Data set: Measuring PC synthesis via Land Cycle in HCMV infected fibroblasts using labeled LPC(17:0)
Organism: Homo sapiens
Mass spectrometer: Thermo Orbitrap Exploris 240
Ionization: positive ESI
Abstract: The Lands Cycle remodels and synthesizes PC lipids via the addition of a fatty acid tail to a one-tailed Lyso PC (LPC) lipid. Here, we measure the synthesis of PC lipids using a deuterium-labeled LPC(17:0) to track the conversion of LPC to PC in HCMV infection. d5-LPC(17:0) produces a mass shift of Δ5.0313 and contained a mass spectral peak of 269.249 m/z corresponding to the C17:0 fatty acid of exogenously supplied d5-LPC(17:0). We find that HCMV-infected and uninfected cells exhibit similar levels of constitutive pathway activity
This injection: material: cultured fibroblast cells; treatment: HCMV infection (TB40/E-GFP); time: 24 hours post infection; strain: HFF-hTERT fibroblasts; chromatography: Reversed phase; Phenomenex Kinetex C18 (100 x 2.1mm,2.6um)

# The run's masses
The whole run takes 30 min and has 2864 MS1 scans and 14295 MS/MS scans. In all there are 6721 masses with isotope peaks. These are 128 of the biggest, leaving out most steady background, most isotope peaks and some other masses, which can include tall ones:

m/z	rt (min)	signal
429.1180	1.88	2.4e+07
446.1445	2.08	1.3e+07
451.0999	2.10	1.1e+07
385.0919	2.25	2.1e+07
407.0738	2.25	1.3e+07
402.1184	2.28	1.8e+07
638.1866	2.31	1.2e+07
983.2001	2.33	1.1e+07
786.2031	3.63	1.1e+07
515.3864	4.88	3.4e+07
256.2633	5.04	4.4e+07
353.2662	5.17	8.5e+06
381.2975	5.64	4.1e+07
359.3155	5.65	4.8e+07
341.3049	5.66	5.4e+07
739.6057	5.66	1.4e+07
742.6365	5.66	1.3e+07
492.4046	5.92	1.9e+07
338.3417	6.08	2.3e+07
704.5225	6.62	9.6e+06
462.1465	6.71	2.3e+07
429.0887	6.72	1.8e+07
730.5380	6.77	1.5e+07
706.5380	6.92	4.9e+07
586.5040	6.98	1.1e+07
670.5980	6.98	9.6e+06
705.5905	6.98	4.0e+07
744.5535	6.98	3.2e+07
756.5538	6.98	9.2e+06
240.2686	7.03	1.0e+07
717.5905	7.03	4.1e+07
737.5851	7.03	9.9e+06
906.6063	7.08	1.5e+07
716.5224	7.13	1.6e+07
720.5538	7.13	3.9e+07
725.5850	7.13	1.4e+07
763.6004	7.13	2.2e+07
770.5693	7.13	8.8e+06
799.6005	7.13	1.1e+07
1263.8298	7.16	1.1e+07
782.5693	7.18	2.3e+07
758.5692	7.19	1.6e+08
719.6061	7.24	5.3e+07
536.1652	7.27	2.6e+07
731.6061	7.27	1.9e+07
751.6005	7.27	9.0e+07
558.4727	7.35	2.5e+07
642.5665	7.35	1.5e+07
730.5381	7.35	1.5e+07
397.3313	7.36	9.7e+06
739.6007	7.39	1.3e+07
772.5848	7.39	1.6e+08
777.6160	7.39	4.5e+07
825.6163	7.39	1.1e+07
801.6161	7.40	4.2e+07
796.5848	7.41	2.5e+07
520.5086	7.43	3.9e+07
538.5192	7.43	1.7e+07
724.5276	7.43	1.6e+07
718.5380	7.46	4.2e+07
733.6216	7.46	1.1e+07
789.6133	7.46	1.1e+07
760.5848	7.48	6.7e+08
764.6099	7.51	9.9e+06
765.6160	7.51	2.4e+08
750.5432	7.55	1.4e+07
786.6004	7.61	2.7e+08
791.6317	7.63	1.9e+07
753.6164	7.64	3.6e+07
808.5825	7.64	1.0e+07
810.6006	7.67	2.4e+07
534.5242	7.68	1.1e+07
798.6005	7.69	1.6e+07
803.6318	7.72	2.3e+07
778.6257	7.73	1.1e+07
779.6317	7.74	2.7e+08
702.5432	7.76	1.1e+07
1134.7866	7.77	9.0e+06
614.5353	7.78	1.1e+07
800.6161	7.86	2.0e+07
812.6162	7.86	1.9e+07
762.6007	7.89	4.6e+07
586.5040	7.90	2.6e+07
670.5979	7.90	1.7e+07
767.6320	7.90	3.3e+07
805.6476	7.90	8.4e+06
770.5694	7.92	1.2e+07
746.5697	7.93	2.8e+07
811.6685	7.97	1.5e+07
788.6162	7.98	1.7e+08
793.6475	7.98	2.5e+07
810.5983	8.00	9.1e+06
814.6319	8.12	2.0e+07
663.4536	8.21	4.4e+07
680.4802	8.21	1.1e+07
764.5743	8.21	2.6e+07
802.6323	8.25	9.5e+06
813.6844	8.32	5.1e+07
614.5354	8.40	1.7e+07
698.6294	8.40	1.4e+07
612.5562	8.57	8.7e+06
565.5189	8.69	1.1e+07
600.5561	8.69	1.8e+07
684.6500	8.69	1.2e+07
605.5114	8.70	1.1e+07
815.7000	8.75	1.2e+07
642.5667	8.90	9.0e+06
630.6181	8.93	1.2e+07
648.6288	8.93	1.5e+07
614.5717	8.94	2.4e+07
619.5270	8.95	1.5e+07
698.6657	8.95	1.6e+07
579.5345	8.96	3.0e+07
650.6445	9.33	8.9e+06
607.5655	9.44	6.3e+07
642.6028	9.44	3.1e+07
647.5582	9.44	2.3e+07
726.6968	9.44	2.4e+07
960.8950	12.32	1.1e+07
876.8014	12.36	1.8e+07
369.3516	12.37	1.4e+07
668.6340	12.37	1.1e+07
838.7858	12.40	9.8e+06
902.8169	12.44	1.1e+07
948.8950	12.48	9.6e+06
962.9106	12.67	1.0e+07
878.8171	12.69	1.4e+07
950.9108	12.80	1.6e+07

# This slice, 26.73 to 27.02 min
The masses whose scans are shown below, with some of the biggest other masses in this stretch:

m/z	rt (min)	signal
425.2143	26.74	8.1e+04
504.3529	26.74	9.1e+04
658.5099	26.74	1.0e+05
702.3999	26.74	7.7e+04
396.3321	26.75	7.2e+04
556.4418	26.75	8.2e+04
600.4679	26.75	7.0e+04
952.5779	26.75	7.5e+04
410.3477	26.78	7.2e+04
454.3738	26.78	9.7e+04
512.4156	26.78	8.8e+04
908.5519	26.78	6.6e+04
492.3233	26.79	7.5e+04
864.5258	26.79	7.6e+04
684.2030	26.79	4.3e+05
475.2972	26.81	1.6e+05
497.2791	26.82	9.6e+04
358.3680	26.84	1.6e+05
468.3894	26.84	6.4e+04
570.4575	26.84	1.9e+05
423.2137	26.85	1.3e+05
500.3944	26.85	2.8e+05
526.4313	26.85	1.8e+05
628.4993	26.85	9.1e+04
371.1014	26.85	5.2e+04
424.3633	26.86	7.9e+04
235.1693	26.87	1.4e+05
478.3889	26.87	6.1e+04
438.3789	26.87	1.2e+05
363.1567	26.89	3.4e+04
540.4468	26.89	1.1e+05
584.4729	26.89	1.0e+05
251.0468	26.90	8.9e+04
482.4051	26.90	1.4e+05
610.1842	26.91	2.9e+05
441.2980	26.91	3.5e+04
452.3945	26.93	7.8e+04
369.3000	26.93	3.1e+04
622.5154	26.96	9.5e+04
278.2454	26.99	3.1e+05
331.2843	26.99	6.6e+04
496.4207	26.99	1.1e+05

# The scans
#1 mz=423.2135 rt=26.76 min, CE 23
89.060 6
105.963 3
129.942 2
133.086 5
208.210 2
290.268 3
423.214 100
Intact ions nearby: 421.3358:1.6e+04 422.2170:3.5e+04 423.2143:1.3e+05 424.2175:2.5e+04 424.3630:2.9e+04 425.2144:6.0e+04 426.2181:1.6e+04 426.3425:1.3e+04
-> Best ion formula, uncertain: C24H32NaO5+. This ion alone may not settle the call.

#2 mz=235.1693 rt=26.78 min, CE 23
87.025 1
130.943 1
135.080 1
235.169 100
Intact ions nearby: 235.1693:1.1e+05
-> Best ion formula, uncertain: C15H23O2+.

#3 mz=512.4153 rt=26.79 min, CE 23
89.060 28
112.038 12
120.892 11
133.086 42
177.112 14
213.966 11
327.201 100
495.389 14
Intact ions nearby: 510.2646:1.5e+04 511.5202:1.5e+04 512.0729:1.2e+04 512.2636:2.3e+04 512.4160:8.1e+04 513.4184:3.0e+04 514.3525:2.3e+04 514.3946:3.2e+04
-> Ion C26H58NO8+, likely [M+NH4]+ of C26H54O8; structure open. Class: Organooxygen compounds.
Annotated peaks: 495.389 C26H55O8+ (loss of NH3); 327.201 C14H31O8+; 177.112 C8H17O4+; 133.086 C6H13O3+; 89.060 C4H9O2+
Structure candidates for C26H54O8 [M+NH4]+, most likely first: Dodecylheptaglycol, CCCCCCCCCCCCOCCOCCOCCOCCOCCOCCOCCO (0.14); CCCCCCCCCCC(C)OCCOCCOCCOCCOCCOCCOCCO (in silico) (0.07); CCCCCCCC(CCCC)OCCOCCOCCOCCOCCOCCOCCO (0.06); none of these (0.73)

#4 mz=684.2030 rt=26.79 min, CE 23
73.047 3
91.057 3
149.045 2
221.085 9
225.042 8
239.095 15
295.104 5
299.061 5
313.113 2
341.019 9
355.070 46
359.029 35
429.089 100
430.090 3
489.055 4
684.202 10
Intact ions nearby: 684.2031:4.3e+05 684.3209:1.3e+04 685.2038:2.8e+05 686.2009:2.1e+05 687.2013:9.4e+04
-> Reads as siloxane background ion.

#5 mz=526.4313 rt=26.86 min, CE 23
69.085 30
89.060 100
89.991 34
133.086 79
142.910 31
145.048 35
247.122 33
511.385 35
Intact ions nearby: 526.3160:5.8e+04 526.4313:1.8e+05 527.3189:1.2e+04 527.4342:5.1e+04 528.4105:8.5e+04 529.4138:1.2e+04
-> Ion formula C27H60NO8+; adduct and structure open. A better scan would help confirm this.

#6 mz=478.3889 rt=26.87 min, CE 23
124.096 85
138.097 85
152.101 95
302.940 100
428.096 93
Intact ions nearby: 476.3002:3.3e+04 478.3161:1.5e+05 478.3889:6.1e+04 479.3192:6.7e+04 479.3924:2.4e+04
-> Best ion formula, uncertain: C29H52NO4+. Some main peaks are unassigned, so the spectrum may be mixed. The spectrum may be mixed.

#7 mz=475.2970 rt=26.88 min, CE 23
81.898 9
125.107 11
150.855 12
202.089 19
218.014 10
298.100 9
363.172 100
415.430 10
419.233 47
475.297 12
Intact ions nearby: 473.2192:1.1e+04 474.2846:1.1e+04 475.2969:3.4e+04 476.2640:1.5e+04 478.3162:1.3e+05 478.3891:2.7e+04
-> Best ion formula, uncertain: C28H44O4P+. A better scan would help confirm this.
Annotated peaks: 475.297 C28H44O4P+ (precursor); 419.233 C24H36O4P+ (loss of C4H8); 363.172 C20H28O4P+

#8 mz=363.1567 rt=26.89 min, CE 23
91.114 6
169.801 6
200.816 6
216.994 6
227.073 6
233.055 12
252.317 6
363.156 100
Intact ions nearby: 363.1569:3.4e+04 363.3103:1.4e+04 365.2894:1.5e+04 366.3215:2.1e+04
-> Best ion formula, uncertain: C21H24NaO4+. This ion alone may not settle the call.

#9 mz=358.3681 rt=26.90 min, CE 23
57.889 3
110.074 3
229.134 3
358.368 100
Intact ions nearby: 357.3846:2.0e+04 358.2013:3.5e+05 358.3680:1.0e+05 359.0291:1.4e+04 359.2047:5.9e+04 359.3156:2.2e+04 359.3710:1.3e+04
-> Best ion formula, uncertain: C22H48NO2+. The spectrum may be mixed.

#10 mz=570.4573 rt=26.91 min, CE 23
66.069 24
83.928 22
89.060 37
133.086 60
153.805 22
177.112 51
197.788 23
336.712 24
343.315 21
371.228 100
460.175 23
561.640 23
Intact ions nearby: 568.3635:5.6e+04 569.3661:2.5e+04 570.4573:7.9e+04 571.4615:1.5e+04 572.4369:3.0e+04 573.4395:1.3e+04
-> Best ion formula, uncertain: C29H64NO9+.
Annotated peaks: 371.228 C16H35O9+; 177.112 C8H17O4+; 133.086 C6H13O3+; 89.060 C4H9O2+

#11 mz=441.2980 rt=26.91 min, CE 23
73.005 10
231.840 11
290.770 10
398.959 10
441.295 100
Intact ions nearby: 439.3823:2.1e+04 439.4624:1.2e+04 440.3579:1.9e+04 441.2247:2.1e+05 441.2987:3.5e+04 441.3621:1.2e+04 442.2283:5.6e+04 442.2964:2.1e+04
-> Best ion formula, uncertain: C26H42NaO4+. This ion alone may not settle the call. The spectrum may be mixed.

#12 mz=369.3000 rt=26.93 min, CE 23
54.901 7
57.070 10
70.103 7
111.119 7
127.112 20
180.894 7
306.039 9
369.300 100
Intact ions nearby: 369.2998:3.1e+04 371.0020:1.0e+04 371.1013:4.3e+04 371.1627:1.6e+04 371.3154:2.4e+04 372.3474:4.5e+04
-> Best ion formula, uncertain: C22H41O4+.

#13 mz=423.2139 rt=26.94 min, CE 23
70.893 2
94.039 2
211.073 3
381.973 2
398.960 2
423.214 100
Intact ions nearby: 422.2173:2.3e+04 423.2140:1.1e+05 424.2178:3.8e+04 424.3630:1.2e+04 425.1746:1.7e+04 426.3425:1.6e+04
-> Best ion formula, uncertain: C24H32NaO5+. This ion alone may not settle the call.

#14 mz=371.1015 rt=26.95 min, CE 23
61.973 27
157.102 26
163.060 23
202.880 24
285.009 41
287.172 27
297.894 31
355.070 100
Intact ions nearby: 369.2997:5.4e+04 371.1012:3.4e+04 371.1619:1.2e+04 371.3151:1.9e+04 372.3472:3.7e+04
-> Reads as siloxane background ion. A better scan would help confirm this.

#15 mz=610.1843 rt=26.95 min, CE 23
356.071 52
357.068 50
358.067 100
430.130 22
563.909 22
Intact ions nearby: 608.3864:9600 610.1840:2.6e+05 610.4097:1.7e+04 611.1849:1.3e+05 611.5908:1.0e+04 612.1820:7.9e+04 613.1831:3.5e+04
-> Reads as siloxane background ion. A better scan would help confirm this.

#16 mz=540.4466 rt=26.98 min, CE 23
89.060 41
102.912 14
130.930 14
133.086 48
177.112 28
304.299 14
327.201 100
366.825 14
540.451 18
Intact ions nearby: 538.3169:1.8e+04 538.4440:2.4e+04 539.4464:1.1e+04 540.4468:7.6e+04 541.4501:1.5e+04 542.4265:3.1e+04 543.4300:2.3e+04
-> [M+NH4]+ of C28H58O8; a weak lead is CCCCCCCCCCCCCCOCCOCCOCCOCCOCCOCCOCCO or something close to it.
Annotated peaks: 540.451 C28H62NO8+ (precursor); 327.201 C14H31O8+
Structure candidates for C28H58O8 [M+NH4]+, most likely first: CCCCCCCCCCCCCCOCCOCCOCCOCCOCCOCCOCCO (0.45); none of these (0.55)

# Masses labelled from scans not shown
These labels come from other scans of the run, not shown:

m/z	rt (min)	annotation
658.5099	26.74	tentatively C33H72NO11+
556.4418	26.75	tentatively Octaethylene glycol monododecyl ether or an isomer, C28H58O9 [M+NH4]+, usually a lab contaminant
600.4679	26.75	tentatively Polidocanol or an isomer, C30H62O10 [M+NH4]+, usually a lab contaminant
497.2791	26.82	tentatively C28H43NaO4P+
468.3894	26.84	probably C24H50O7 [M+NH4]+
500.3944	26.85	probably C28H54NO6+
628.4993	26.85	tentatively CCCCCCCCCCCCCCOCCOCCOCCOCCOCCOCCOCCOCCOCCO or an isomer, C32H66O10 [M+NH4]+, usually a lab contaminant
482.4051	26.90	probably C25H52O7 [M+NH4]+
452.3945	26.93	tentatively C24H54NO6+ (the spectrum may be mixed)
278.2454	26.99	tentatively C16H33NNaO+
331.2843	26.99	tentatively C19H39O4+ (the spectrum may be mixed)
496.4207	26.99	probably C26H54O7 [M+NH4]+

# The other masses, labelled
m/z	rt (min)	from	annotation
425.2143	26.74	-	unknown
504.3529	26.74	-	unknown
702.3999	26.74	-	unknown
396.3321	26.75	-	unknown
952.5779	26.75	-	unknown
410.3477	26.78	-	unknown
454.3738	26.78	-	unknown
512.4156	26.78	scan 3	probably C26H54O8 [M+NH4]+
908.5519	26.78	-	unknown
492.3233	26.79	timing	probably [M+NH4]+ of the molecule that gives 497.2791 (tentatively C28H43O4P)
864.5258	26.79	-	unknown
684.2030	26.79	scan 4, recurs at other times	probably a siloxane background ion (perhaps background, or a peak's tail)
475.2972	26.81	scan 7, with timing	probably [M+H]+ of the molecule that gives 497.2791 (tentatively C28H43O4P)
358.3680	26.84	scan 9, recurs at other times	tentatively C22H48NO2+ (the spectrum may be mixed) (perhaps background, or a peak's tail)
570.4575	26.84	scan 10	tentatively C29H64NO9+
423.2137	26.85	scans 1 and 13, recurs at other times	tentatively C24H32NaO5+ (perhaps background, or a peak's tail)
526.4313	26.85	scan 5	probably C27H60NO8+
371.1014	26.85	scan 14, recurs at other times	probably a siloxane background ion (perhaps background, or a peak's tail)
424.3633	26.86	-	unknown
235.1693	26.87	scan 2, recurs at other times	tentatively C15H23O2+ (perhaps background, or a peak's tail)
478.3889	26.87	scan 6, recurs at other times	tentatively C29H52NO4+ (the spectrum may be mixed) (perhaps background, or a peak's tail)
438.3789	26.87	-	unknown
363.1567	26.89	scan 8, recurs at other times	tentatively C21H24NaO4+ (perhaps background, or a peak's tail)
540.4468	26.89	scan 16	tentatively CCCCCCCCCCCCCCOCCOCCOCCOCCOCCOCCOCCO or an isomer, C28H58O8 [M+NH4]+, usually a lab contaminant
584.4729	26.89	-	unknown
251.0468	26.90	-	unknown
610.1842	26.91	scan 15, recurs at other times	probably a siloxane background ion (perhaps background, or a peak's tail)
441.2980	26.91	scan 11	tentatively C26H42NaO4+ (the spectrum may be mixed)
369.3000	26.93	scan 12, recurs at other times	tentatively C22H41O4+ (perhaps background, or a peak's tail)
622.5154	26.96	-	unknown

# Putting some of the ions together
- At 26.82 min, 3 masses probably come from one molecule, C28H43O4P: 497.2791 [M+Na]+, 475.2972 [M+H]+ and 492.3233 [M+NH4]+.